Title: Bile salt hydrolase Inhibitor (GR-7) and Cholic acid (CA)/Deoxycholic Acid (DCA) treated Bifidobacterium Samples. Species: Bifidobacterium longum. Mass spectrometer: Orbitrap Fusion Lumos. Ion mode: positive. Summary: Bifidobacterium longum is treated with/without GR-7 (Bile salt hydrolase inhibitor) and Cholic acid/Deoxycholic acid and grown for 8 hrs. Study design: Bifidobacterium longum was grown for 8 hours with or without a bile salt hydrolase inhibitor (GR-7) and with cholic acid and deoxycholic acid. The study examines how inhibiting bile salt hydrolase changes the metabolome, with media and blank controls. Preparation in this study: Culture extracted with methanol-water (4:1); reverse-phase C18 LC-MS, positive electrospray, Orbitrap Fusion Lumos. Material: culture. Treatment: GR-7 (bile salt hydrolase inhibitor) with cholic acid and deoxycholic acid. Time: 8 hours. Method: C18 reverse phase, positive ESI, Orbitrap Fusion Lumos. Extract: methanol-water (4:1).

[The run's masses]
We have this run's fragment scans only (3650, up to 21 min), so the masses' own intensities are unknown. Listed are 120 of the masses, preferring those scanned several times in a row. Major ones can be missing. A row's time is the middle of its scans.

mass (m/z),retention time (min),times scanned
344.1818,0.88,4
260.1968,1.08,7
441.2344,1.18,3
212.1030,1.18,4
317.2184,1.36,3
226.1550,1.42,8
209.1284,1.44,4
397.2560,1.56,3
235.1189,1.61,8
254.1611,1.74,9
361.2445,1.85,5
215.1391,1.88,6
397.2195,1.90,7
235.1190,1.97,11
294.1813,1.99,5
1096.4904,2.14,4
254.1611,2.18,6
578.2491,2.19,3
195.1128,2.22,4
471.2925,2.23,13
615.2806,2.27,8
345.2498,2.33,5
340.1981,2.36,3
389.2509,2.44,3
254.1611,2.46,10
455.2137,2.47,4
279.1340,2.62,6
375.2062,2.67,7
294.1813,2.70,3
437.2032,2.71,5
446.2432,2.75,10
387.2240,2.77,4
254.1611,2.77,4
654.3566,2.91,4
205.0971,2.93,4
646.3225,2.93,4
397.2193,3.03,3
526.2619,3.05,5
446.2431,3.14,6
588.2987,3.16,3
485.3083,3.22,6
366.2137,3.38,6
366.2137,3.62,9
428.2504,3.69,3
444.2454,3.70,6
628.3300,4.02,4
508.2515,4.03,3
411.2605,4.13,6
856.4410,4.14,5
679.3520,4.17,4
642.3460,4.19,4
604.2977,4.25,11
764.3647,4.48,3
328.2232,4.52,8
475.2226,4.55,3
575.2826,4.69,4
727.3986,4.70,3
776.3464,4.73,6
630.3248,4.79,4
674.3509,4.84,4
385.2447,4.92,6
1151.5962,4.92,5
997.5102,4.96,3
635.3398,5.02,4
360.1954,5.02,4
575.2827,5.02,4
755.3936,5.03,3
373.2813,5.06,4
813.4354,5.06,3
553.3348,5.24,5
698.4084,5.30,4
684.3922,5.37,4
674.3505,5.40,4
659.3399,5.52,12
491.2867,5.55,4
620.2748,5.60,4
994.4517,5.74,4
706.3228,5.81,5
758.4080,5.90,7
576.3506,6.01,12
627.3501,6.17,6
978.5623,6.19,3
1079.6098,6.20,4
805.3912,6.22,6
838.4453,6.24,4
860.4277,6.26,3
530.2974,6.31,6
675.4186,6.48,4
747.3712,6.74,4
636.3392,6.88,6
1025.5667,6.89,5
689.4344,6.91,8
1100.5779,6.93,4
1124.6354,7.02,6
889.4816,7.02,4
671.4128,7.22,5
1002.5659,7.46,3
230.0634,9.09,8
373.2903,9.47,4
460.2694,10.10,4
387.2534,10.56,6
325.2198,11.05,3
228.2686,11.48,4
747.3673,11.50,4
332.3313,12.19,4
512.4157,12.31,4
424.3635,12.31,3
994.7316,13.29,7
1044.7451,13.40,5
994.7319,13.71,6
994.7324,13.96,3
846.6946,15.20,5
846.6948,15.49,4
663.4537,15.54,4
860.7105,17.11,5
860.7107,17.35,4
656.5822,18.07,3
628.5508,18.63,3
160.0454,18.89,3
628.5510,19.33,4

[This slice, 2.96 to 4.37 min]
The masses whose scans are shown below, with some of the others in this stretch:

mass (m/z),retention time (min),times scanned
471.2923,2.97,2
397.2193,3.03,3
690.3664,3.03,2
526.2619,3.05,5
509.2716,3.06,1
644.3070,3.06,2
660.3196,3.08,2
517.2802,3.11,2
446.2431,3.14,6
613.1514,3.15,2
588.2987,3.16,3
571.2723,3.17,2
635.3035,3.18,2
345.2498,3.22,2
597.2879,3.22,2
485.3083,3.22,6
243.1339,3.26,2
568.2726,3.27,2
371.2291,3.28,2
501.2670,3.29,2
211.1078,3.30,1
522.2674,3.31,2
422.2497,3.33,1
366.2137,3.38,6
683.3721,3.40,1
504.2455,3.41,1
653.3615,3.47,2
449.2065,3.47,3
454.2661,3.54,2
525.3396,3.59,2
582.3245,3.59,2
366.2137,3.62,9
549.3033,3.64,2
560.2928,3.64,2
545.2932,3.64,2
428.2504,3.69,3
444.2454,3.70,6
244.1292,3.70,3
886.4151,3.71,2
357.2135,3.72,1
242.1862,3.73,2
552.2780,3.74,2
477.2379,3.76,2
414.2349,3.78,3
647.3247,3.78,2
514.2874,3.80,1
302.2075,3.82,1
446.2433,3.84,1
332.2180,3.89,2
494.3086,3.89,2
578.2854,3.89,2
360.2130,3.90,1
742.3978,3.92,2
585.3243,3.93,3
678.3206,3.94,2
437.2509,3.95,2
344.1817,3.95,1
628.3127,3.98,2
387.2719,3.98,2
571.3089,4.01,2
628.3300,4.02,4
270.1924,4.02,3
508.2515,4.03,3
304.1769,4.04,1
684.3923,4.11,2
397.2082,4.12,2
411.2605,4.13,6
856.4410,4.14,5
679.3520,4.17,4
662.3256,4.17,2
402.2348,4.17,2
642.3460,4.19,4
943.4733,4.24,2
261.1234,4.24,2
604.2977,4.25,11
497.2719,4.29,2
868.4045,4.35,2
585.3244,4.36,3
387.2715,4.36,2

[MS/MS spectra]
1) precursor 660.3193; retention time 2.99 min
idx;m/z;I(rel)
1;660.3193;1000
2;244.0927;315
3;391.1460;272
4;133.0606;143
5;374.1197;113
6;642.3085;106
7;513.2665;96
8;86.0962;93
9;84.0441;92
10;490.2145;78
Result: Ion C27H46N7O12+, likely [M+H]+ of C27H45N7O12; structure open.
Annotated peaks: 84.0441: C4H6NO+ | 86.0962: C5H12N+ | 133.0606: C4H9N2O3+ | 244.0927: C9H14N3O5+ | 374.1197: C14H20N3O9+ | 391.1460: C14H23N4O9+ | 490.2145: C19H32N5O10+ | 642.3085: C27H44N7O11+ | 660.3193: precursor

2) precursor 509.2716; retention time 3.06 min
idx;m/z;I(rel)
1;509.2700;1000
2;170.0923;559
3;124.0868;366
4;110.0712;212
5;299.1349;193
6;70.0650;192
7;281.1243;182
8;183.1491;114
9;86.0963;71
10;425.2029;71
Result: Ion C23H37N6O7+, likely [M+H]+ of C23H36N6O7; structure open. Likely class: Polypeptides.
Structure candidates for C23H36N6O7 [M+H]+, most likely first: 0.16 CCC(C)C(NC(=O)C1CCCN1)C(=O)NC(CCC(=O)O)C(=O)NC(Cc1cn(C)cn1)C(=O)O (in silico) | 0.05 CC(C)CC(NC(=O)C1CCCN1)C(=O)NC(CCC(=O)O)C(=O)NC(Cc1cn(C)cn1)C(=O)O (in silico) | 0.79 not listed
Annotated peaks: 70.0650: C4H8N+ | 86.0963: C5H12N+ | 110.0712: C5H8N3+ | 124.0868: C6H10N3+ | 170.0923: C7H12N3O2+ | 183.1491: C10H19N2O+ | 281.1243: C12H17N4O4+ | 299.1349: C12H19N4O5+ | 425.2029: C19H29N4O7+ | 509.2700: precursor

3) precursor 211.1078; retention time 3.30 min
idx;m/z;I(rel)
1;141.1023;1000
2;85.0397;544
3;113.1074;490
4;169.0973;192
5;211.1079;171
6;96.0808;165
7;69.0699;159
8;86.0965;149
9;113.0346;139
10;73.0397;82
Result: Ion formula C10H15N2O3+; adduct and structure open. Likely class: Carboxylic acids and derivatives.
Annotated peaks: 69.0699: C5H9+ | 73.0397: C2H5N2O+ | 85.0397: C3H5N2O+ | 86.0965: C5H12N+ | 96.0808: C6H10N+ | 113.0346: C4H5N2O2+ | 113.1074: C6H13N2+ | 141.1023: C7H13N2O+ | 169.0973: C8H13N2O2+ | 211.1079: precursor

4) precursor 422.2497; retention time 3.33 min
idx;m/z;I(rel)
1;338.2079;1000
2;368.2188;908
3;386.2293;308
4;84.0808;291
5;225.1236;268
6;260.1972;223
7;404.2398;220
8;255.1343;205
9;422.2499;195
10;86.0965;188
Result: Ion C18H36N3O8+, likely [M+H]+ of C18H35N3O8; structure open. Likely class: Carboxylic acids and derivatives.
Annotated peaks: 84.0808: C5H10N+ | 86.0965: C5H12N+ | 225.1236: C11H17N2O3+ | 260.1972: C12H26N3O3+ | 338.2079: C17H28N3O4+ | 368.2188: C18H30N3O5+ | 386.2293: C18H32N3O6+ | 404.2398: C18H34N3O7+ | 422.2499: precursor

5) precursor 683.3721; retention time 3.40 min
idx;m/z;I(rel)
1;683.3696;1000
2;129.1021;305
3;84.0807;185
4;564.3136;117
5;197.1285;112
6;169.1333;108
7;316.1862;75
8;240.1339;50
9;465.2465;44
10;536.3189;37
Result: Ion C30H51N8O10+, likely [M+H]+ of C30H50N8O10; structure open. Likely class: Carboxylic acids and derivatives.
Structure candidates for C30H50N8O10 [M+H]+, most likely first: 0.15 CC(C)C(NC(=O)C1CCCN1C(=O)C(CCCCN)NC(=O)C(CCC(N)=O)NC(=O)C1CCC(=O)N1)C(=O)NC(C(=O)O)C(C)O (in silico) | 0.85 not listed
Annotated peaks: 84.0807: C5H10N+ | 129.1021: C6H13N2O+ | 169.1333: C9H17N2O+ | 197.1285: C10H17N2O2+ | 240.1339: C11H18N3O3+ | 316.1862: C14H26N3O5+ | 564.3136: C26H42N7O7+ | 683.3696: precursor

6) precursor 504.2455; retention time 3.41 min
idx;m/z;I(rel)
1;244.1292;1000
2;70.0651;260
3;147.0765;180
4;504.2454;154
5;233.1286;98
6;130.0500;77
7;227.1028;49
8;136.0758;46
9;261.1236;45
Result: Ion C24H34N5O7+, likely [M+H]+ of C24H33N5O7; structure open. Likely class: Polypeptides.
Structure candidates for C24H33N5O7 [M+H]+, most likely first: 0.23 NC(=O)CCC(NC(=O)C1CCCN1C(=O)C(Cc1ccc(O)cc1)NC(=O)C1CCCN1)C(=O)O (in silico) | 0.77 not listed
Annotated peaks: 70.0651: C4H8N+ | 130.0500: C5H8NO3+ | 136.0758: C8H10NO+ | 147.0765: C5H11N2O3+ | 227.1028: C10H15N2O4+ | 233.1286: C13H17N2O2+ | 244.1292: C10H18N3O4+ | 261.1236: C14H17N2O3+ | 504.2454: precursor

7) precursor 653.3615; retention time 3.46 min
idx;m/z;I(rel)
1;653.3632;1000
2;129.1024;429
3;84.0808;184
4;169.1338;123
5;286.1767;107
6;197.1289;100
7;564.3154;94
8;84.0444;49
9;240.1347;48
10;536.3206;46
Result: Ion C29H49N8O9+, likely [M+H]+ of C29H48N8O9; structure open. Likely class: Polypeptides.
Structure candidates for C29H48N8O9 [M+H]+, most likely first: 0.10 CC(NC(=O)C(NC(=O)C1CCCN1C(=O)C(CCCCN)NC(=O)C(CCC(N)=O)NC(=O)C1CCC(=O)N1)C(C)C)C(=O)O (in silico) | 0.90 not listed
Annotated peaks: 84.0444: C4H6NO+ | 84.0808: C5H10N+ | 129.1024: C6H13N2O+ | 169.1338: C9H17N2O+ | 197.1289: C10H17N2O2+ | 240.1347: C11H18N3O3+ | 653.3632: precursor

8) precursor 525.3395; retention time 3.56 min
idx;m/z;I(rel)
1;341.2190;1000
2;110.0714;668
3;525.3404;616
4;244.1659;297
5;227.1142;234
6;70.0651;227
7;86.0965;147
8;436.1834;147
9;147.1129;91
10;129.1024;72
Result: Ion C25H45N6O6+, likely [M+H]+ of C25H44N6O6; structure open. Likely class: Polypeptides.
Annotated peaks: 70.0651: C4H8N+ | 86.0965: C5H12N+ | 110.0714: C5H8N3+ | 129.1024: C6H13N2O+ | 147.1129: C6H15N2O2+ | 227.1142: C9H15N4O3+ | 244.1659: C11H22N3O3+ | 341.2190: C16H29N4O4+ | 525.3404: precursor

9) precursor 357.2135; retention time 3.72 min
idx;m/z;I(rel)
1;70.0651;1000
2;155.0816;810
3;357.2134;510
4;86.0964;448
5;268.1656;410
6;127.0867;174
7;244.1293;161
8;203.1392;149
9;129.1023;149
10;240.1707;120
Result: Ion C16H29N4O5+, likely [M+H]+ of C16H28N4O5; structure open. Likely class: Polypeptides.
Structure candidates for C16H28N4O5 [M+H]+, most likely first: 0.08 CCC(C)C(NC(=O)CNC(=O)C1CCCN1)C(=O)NC(C)C(=O)O (in silico) | 0.03 CC(C)CC(NC(=O)CNC(=O)C1CCCN1)C(=O)NC(C)C(=O)O (in silico) | 0.89 not listed
Annotated peaks: 70.0651: C4H8N+ | 86.0964: C5H12N+ | 127.0867: C6H11N2O+ | 129.1023: C6H13N2O+ | 155.0816: C7H11N2O2+ | 203.1392: C9H19N2O3+ | 240.1707: C12H22N3O2+ | 244.1293: C10H18N3O4+ | 268.1656: C13H22N3O3+ | 357.2134: precursor

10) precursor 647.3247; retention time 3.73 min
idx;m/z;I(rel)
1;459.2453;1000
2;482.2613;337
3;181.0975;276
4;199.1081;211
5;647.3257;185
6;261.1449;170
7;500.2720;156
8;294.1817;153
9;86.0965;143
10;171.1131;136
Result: Ion C27H47N6O12+, likely [M+H]+ of C27H46N6O12; structure open. Likely class: Polypeptides.
Annotated peaks: 86.0965: C5H12N+ | 171.1131: C8H15N2O2+ | 181.0975: C9H13N2O2+ | 199.1081: C9H15N2O3+ | 294.1817: C15H24N3O3+ | 459.2453: C20H35N4O8+ | 482.2613: C22H36N5O7+ | 500.2720: C22H38N5O8+ | 647.3257: precursor

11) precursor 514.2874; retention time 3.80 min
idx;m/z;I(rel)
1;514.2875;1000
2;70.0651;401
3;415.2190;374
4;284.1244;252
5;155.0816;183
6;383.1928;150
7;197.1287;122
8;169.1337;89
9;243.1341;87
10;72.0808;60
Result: Ion C23H40N5O8+, likely [M+H]+ of C23H39N5O8; structure open.
Structure candidates for C23H39N5O8 [M+H]+, most likely first: 0.09 CC(C)CC(NC(=O)C(CCC(=O)O)NC(=O)CNC(=O)C1CCCN1C(=O)C(N)C(C)C)C(=O)O (in silico) | 0.04 CCC(C)C(NC(=O)C(CCC(=O)O)NC(=O)CNC(=O)C1CCCN1C(=O)C(N)C(C)C)C(=O)O (in silico) | 0.87 not listed
Annotated peaks: 70.0651: C4H8N+ | 72.0808: C4H10N+ | 155.0816: C7H11N2O2+ | 169.1337: C9H17N2O+ | 197.1287: C10H17N2O2+ | 243.1341: C11H19N2O4+ | 284.1244: C12H18N3O5+ | 383.1928: C17H27N4O6+ | 415.2190: C18H31N4O7+ | 514.2875: precursor

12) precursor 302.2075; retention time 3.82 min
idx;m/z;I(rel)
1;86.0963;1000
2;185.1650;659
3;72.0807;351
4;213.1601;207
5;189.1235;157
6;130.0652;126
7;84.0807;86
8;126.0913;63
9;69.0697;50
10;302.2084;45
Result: [M+H]+ of C14H27N3O4; a weak lead is Ile-Val-Ala, CCC(C)C(N)C(=O)NC(C(=O)NC(C)C(=O)O)C(C)C or something close to it. Likely class: Polypeptides.
Structure candidates for C14H27N3O4 [M+H]+, most likely first: 0.24 Ile-Val-Ala, CCC(C)C(N)C(=O)NC(C(=O)NC(C)C(=O)O)C(C)C | 0.04 Val-Ile-Ala, CCC(C)C(NC(=O)C(N)C(C)C)C(=O)NC(C)C(=O)O | 0.03 Leu-Val-Ala, CC(C)CC(N)C(=O)NC(C(=O)NC(C)C(=O)O)C(C)C | 0.69 not listed
Annotated peaks: 69.0697: C5H9+ | 72.0807: C4H10N+ | 84.0807: C5H10N+ | 86.0963: C5H12N+ | 126.0913: C7H12NO+ | 130.0652: C9H8N+ | 185.1650: C10H21N2O+ | 189.1235: C8H17N2O3+ | 213.1601: C11H21N2O2+ | 302.2084: precursor

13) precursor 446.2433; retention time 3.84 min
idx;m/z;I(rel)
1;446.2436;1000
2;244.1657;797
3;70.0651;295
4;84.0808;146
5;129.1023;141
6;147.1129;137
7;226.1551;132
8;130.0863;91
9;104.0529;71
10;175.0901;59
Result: Ion C19H36N5O5S+, likely [M+H]+ of C19H35N5O5S; structure open. Likely class: Polypeptides.
Structure candidates for C19H35N5O5S [M+H]+, most likely first: 0.23 CSCCC(N)C(=O)NC(C)C(=O)N1CCCC1C(=O)NC(CCCCN)C(=O)O (in silico) | 0.77 not listed
Annotated peaks: 70.0651: C4H8N+ | 84.0808: C5H10N+ | 104.0529: C4H10NS+ | 129.1023: C6H13N2O+ | 130.0863: C6H12NO2+ | 147.1129: C6H15N2O2+ | 175.0901: C7H15N2OS+ | 226.1551: C11H20N3O2+ | 244.1657: C11H22N3O3+ | 446.2436: precursor

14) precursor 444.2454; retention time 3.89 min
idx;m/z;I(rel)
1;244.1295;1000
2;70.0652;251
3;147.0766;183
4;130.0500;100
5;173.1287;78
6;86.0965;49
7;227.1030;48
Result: Ion C19H34N5O7+, likely [M+H]+ of C19H33N5O7; structure open.
Annotated peaks: 70.0652: C4H8N+ | 86.0965: C5H12N+ | 130.0500: C5H8NO3+ | 147.0766: C5H11N2O3+ | 173.1287: C8H17N2O2+ | 227.1030: C10H15N2O4+ | 244.1295: C10H18N3O4+

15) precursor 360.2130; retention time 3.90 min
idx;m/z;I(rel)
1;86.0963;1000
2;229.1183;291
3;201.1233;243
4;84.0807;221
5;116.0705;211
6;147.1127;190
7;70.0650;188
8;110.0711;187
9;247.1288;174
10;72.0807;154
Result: Ion formula probably C16H30N3O6+. The call may need more than this one scan.
Annotated peaks: 70.0650: C4H8N+ | 72.0807: C4H10N+ | 84.0807: C5H10N+ | 86.0963: C5H12N+ | 110.0711: C5H8N3+ | 116.0705: C5H10NO2+ | 147.1127: C6H15N2O2+ | 201.1233: C9H17N2O3+ | 229.1183: C10H17N2O4+ | 247.1288: C10H19N2O5+

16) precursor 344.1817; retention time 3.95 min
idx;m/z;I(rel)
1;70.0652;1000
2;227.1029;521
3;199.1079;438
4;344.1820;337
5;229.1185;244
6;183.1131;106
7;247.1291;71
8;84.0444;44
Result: Ion formula C15H26N3O6+; adduct and structure open. Likely class: Carboxylic acids and derivatives.
Annotated peaks: 70.0652: C4H8N+ | 84.0444: C4H6NO+ | 183.1131: C9H15N2O2+ | 199.1079: C9H15N2O3+ | 227.1029: C10H15N2O4+ | 229.1185: C10H17N2O4+ | 247.1291: C10H19N2O5+ | 344.1820: precursor

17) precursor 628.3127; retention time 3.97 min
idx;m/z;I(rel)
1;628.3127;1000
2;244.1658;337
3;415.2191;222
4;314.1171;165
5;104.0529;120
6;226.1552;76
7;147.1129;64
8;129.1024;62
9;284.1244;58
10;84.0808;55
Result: Ion C27H46N7O8S+, likely [M+H]+ of C27H45N7O8S; structure open.
Annotated peaks: 84.0808: C5H10N+ | 104.0529: C4H10NS+ | 129.1024: C6H13N2O+ | 147.1129: C6H15N2O2+ | 226.1552: C11H20N3O2+ | 244.1658: C11H22N3O3+ | 415.2191: C18H31N4O7+ | 628.3127: precursor

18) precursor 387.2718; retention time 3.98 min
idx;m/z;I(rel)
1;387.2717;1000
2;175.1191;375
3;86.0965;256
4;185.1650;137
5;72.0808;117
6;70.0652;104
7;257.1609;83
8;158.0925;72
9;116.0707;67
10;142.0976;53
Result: [M+H]+ of C17H34N6O4; a weak lead is VIR, CCC(C)C(NC(=O)C(N)C(C)C)C(=O)NC(CCCN=C(N)N)C(=O)O or something close to it. Likely class: Polypeptides.
Structure candidates for C17H34N6O4 [M+H]+, most likely first: 0.18 VIR, CCC(C)C(NC(=O)C(N)C(C)C)C(=O)NC(CCCN=C(N)N)C(=O)O | 0.10 valylleucylarginine, CC(C)CC(NC(=O)C(N)C(C)C)C(=O)NC(CCCN=C(N)N)C(=O)O | 0.72 not listed
Annotated peaks: 70.0652: C4H8N+ | 72.0808: C4H10N+ | 86.0965: C5H12N+ | 116.0707: C5H10NO2+ | 142.0976: C6H12N3O+ | 158.0925: C6H12N3O2+ | 175.1191: C6H15N4O2+ | 185.1650: C10H21N2O+ | 257.1609: C11H21N4O3+ | 387.2717: precursor

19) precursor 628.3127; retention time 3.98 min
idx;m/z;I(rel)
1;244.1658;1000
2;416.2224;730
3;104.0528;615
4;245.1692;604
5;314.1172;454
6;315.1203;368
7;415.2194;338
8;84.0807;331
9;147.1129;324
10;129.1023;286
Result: Ion C27H46N7O8S+, likely [M+H]+ of C27H45N7O8S; structure open.
Annotated peaks: 84.0807: C5H10N+ | 104.0528: C4H10NS+ | 129.1023: C6H13N2O+ | 147.1129: C6H15N2O2+ | 244.1658: C11H22N3O3+ | 415.2194: C18H31N4O7+

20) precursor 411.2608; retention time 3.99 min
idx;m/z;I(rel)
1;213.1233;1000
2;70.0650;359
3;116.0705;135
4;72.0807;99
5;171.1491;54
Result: Likely CC(C)C(N)C(=O)NC(C(=O)N1CCCC1C(=O)N1CCCC1C(=O)O)C(C)C or a close isomer (C20H34N4O5, [M+H]+). Likely class: Polypeptides.
Annotated peaks: 70.0650: C4H8N+ | 72.0807: C4H10N+ | 116.0705: C5H10NO2+ | 171.1491: C9H19N2O+ | 213.1233: C10H17N2O3+

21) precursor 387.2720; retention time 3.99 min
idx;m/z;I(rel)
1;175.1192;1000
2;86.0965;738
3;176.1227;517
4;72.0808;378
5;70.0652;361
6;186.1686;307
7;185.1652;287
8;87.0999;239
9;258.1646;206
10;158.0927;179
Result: Ion C17H35N6O4+, likely [M+H]+ of C17H34N6O4; structure open. Likely class: Polypeptides.
Structure candidates for C17H34N6O4 [M+H]+, most likely first: 0.16 VIR, CCC(C)C(NC(=O)C(N)C(C)C)C(=O)NC(CCCN=C(N)N)C(=O)O | 0.06 valylleucylarginine, CC(C)CC(NC(=O)C(N)C(C)C)C(=O)NC(CCCN=C(N)N)C(=O)O | 0.78 not listed
Annotated peaks: 70.0652: C4H8N+ | 72.0808: C4H10N+ | 86.0965: C5H12N+ | 158.0927: C6H12N3O2+ | 175.1192: C6H15N4O2+ | 185.1652: C10H21N2O+

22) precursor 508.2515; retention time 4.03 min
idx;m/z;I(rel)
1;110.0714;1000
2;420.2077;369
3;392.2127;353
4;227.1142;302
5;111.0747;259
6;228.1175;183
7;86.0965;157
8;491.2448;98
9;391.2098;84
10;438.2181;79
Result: Ion C22H34N7O7+, likely [M+H]+ of C22H33N7O7; structure open.
Annotated peaks: 86.0965: C5H12N+ | 110.0714: C5H8N3+ | 227.1142: C9H15N4O3+ | 392.2127: C15H30N5O7+

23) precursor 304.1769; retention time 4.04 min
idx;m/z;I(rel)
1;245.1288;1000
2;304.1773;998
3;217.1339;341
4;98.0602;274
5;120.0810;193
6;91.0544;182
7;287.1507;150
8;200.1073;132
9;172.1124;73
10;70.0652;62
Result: Likely N=C(N)NCCCC1NC(=O)C(Cc2ccccc2)NC1=O or a close isomer (C15H21N5O2, [M+H]+). Likely class: Carboxylic acids and derivatives.
Annotated peaks: 70.0652: C4H8N+ | 91.0544: C7H7+ | 98.0602: C5H8NO+ | 120.0810: C8H10N+ | 172.1124: C12H14N+ | 200.1073: C13H14NO+ | 217.1339: C13H17N2O+ | 245.1288: C14H17N2O2+ | 287.1507: C15H19N4O2+ | 304.1773: precursor

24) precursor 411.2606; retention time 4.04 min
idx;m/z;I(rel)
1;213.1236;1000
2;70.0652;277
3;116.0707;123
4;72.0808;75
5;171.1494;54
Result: Likely CC(C)C(N)C(=O)NC(C(=O)N1CCCC1C(=O)N1CCCC1C(=O)O)C(C)C or a close isomer (C20H34N4O5, [M+H]+). Likely class: Polypeptides.
Annotated peaks: 70.0652: C4H8N+ | 72.0808: C4H10N+ | 116.0707: C5H10NO2+ | 171.1494: C9H19N2O+ | 213.1236: C10H17N2O3+

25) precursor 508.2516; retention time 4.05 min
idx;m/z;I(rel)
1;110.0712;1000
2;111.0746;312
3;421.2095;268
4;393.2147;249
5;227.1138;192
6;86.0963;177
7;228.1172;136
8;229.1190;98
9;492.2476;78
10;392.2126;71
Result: Ion C22H34N7O7+, likely [M+H]+ of C22H33N7O7; structure open.
Annotated peaks: 86.0963: C5H12N+ | 110.0712: C5H8N3+ | 227.1138: C9H15N4O3+

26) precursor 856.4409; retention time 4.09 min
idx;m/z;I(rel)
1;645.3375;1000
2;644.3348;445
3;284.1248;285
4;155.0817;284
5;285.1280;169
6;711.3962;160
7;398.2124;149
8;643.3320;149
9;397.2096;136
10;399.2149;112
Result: Ion C37H62N9O14+, likely [M+H]+ of C37H61N9O14; structure open. Likely class: Carboxylic acids and derivatives. This scan alone may not settle the call.
Annotated peaks: 155.0817: C7H11N2O2+ | 397.2096: C19H25N8O2+ | 399.2149: C22H29N3O4+• | 711.3962: C36H53N7O8+•

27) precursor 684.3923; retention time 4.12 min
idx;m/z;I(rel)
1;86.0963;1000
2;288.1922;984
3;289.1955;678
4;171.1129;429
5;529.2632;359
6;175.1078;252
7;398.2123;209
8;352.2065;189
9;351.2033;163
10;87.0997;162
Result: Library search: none. Formula: undetermined. By mass alone: 171.1129 C8H15N2O2+, 86.0963 C5H12N+.

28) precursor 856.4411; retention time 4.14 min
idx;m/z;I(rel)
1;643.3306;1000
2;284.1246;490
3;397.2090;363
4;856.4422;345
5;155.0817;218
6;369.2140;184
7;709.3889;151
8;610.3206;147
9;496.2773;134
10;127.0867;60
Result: Ion C37H62N9O14+, likely [M+H]+ of C37H61N9O14; structure open. Likely class: Carboxylic acids and derivatives.
Structure candidates for C37H61N9O14 [M+H]+, most likely first: 0.07 CCC(C)C(NC(=O)C(CCC(=O)O)NC(=O)CNC(=O)C1CCCN1C(=O)C(NC(=O)C(N)CC(N)=O)C(C)C)C(=O)NC(C(=O)NC(CCC(=O)O)C(=O)O)C(C)C (in silico) | 0.04 CC(C)CC(NC(=O)C(CCC(=O)O)NC(=O)CNC(=O)C1CCCN1C(=O)C(NC(=O)C(N)CC(N)=O)C(C)C)C(=O)NC(C(=O)NC(CCC(=O)O)C(=O)O)C(C)C (in silico) | 0.89 not listed
Annotated peaks: 127.0867: C6H11N2O+ | 155.0817: C7H11N2O2+ | 856.4422: precursor

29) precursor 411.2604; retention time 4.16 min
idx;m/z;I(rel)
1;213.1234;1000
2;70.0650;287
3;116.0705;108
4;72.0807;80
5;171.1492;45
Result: Likely CC(C)C(N)C(=O)NC(C(=O)N1CCCC1C(=O)N1CCCC1C(=O)O)C(C)C or a close isomer (C20H34N4O5, [M+H]+). Likely class: Polypeptides.
Annotated peaks: 70.0650: C4H8N+ | 72.0807: C4H10N+ | 116.0705: C5H10NO2+ | 171.1492: C9H19N2O+ | 213.1234: C10H17N2O3+

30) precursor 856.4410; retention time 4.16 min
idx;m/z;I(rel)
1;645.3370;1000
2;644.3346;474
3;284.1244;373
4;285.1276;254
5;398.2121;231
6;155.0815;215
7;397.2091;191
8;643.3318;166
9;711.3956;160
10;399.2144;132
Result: Ion C37H62N9O14+, likely [M+H]+ of C37H61N9O14; structure open. Likely class: Carboxylic acids and derivatives. This scan alone may not settle the call.
Annotated peaks: 155.0815: C7H11N2O2+ | 285.1276: C21H17O+ | 399.2144: C20H27N6O3+ | 711.3956: C36H53N7O8+•

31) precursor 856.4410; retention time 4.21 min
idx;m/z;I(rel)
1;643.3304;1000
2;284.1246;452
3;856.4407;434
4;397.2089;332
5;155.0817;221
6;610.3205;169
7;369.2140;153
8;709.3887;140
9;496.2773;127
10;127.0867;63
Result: Ion C37H62N9O14+, likely [M+H]+ of C37H61N9O14; structure open. Likely class: Carboxylic acids and derivatives.
Structure candidates for C37H61N9O14 [M+H]+, most likely first: 0.07 CCC(C)C(NC(=O)C(CCC(=O)O)NC(=O)CNC(=O)C1CCCN1C(=O)C(NC(=O)C(N)CC(N)=O)C(C)C)C(=O)NC(C(=O)NC(CCC(=O)O)C(=O)O)C(C)C (in silico) | 0.04 CC(C)CC(NC(=O)C(CCC(=O)O)NC(=O)CNC(=O)C1CCCN1C(=O)C(NC(=O)C(N)CC(N)=O)C(C)C)C(=O)NC(C(=O)NC(CCC(=O)O)C(=O)O)C(C)C (in silico) | 0.89 not listed
Annotated peaks: 127.0867: C6H11N2O+ | 155.0817: C7H11N2O2+ | 856.4407: precursor

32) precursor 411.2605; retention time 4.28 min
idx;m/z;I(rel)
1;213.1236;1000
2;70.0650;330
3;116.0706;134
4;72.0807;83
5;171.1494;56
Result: Likely CC(C)C(N)C(=O)NC(C(=O)N1CCCC1C(=O)N1CCCC1C(=O)O)C(C)C or a close isomer (C20H34N4O5, [M+H]+). Likely class: Polypeptides.
Annotated peaks: 70.0650: C4H8N+ | 72.0807: C4H10N+ | 116.0706: C5H10NO2+ | 171.1494: C9H19N2O+ | 213.1236: C10H17N2O3+

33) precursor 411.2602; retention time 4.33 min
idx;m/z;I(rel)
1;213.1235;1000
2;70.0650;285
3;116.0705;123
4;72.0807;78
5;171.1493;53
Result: Likely CC(C)C(N)C(=O)NC(C(=O)N1CCCC1C(=O)N1CCCC1C(=O)O)C(C)C or a close isomer (C20H34N4O5, [M+H]+). Likely class: Polypeptides.
Annotated peaks: 70.0650: C4H8N+ | 72.0807: C4H10N+ | 116.0705: C5H10NO2+ | 171.1493: C9H19N2O+ | 213.1235: C10H17N2O3+

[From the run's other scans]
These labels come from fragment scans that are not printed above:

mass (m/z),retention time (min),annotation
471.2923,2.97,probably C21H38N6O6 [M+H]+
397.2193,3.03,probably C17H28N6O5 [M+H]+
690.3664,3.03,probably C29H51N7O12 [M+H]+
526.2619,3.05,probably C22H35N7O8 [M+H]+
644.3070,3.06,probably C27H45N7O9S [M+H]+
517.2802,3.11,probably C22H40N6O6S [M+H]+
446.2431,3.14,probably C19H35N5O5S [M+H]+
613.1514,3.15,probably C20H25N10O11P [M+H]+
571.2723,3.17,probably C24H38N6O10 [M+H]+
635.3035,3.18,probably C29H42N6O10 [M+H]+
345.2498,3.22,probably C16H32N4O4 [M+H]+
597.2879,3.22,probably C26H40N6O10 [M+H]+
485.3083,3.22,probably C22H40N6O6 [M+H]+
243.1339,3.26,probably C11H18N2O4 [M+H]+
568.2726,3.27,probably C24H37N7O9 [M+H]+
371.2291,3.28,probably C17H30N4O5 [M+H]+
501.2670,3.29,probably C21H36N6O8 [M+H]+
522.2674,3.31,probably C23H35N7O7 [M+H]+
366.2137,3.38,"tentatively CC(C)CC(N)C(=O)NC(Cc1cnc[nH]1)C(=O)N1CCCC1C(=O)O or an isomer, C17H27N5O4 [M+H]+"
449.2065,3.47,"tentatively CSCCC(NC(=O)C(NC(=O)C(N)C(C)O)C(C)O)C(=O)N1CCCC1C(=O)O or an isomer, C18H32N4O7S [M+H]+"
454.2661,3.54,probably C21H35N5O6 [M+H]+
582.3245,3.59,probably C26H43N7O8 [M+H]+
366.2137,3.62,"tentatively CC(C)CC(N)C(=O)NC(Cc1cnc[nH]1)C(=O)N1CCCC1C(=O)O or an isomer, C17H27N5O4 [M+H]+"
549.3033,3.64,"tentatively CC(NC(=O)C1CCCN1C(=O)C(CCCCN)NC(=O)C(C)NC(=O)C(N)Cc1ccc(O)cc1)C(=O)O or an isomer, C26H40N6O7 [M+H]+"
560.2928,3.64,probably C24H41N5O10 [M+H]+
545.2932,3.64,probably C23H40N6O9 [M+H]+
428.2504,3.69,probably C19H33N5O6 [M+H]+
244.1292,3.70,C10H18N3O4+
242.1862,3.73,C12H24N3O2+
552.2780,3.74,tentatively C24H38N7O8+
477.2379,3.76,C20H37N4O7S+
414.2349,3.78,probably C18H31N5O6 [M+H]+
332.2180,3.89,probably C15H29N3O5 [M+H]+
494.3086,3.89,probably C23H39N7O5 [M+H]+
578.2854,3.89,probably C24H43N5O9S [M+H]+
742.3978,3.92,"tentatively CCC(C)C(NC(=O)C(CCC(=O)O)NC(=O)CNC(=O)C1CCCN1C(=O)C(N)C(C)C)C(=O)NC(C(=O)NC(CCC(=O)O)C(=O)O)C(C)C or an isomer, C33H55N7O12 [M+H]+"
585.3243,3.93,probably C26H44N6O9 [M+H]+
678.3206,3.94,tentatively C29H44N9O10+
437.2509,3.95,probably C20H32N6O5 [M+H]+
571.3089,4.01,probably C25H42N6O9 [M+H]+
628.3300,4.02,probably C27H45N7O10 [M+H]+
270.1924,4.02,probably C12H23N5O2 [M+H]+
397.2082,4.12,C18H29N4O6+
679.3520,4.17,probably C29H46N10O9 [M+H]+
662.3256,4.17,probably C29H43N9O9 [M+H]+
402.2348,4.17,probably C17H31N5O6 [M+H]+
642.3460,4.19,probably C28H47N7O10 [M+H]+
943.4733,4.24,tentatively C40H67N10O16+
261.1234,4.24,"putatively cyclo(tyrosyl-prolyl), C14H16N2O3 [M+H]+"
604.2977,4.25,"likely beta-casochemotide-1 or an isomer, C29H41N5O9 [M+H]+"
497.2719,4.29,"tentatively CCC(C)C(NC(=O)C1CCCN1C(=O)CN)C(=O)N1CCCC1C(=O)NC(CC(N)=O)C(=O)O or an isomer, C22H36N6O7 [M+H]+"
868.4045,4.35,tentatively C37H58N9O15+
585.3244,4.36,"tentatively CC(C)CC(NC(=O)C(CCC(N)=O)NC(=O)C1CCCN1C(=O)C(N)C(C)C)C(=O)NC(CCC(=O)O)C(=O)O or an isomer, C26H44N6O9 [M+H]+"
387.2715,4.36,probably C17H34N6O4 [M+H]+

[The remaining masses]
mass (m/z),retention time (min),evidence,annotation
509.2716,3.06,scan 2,probably C23H36N6O7 [M+H]+
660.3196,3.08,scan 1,probably C27H45N7O12 [M+H]+
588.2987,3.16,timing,probably [M+NH4]+ of the molecule that gives 571.2723 (C24H38N6O10)
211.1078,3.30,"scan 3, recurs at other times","C10H15N2O3+ (perhaps background, or a peak's tail)"
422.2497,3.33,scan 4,probably C18H35N3O8 [M+H]+
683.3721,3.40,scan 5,probably C30H50N8O10 [M+H]+
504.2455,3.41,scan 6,probably C24H33N5O7 [M+H]+
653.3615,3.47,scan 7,probably C29H48N8O9 [M+H]+
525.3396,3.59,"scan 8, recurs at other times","probably C25H44N6O6 [M+H]+ (perhaps background, or a peak's tail)"
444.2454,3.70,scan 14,probably C19H33N5O7 [M+H]+
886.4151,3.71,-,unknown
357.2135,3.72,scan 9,probably C16H28N4O5 [M+H]+
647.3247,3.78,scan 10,probably C27H46N6O12 [M+H]+
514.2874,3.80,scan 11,probably C23H39N5O8 [M+H]+
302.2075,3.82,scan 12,"tentatively Ile-Val-Ala or an isomer, C14H27N3O4 [M+H]+"
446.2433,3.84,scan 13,probably C19H35N5O5S [M+H]+
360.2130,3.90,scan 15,tentatively C16H30N3O6+
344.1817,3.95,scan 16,C15H26N3O6+
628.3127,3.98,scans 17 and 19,probably C27H45N7O8S [M+H]+
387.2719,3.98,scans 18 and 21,"tentatively VIR or an isomer, C17H34N6O4 [M+H]+"
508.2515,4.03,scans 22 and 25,probably C22H33N7O7 [M+H]+
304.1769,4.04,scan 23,"likely N=C(N)NCCCC1NC(=O)C(Cc2ccccc2)NC1=O or an isomer, C15H21N5O2 [M+H]+"
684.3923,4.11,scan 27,unknown
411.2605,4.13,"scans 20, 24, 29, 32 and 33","likely CC(C)C(N)C(=O)NC(C(=O)N1CCCC1C(=O)N1CCCC1C(=O)O)C(C)C or an isomer, C20H34N4O5 [M+H]+"
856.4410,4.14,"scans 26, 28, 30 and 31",probably C37H61N9O14 [M+H]+

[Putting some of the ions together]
- At 3.17 min, 2 masses probably come from one molecule, C24H38N6O10: 571.2723 [M+H]+ and 588.2987 [M+NH4]+.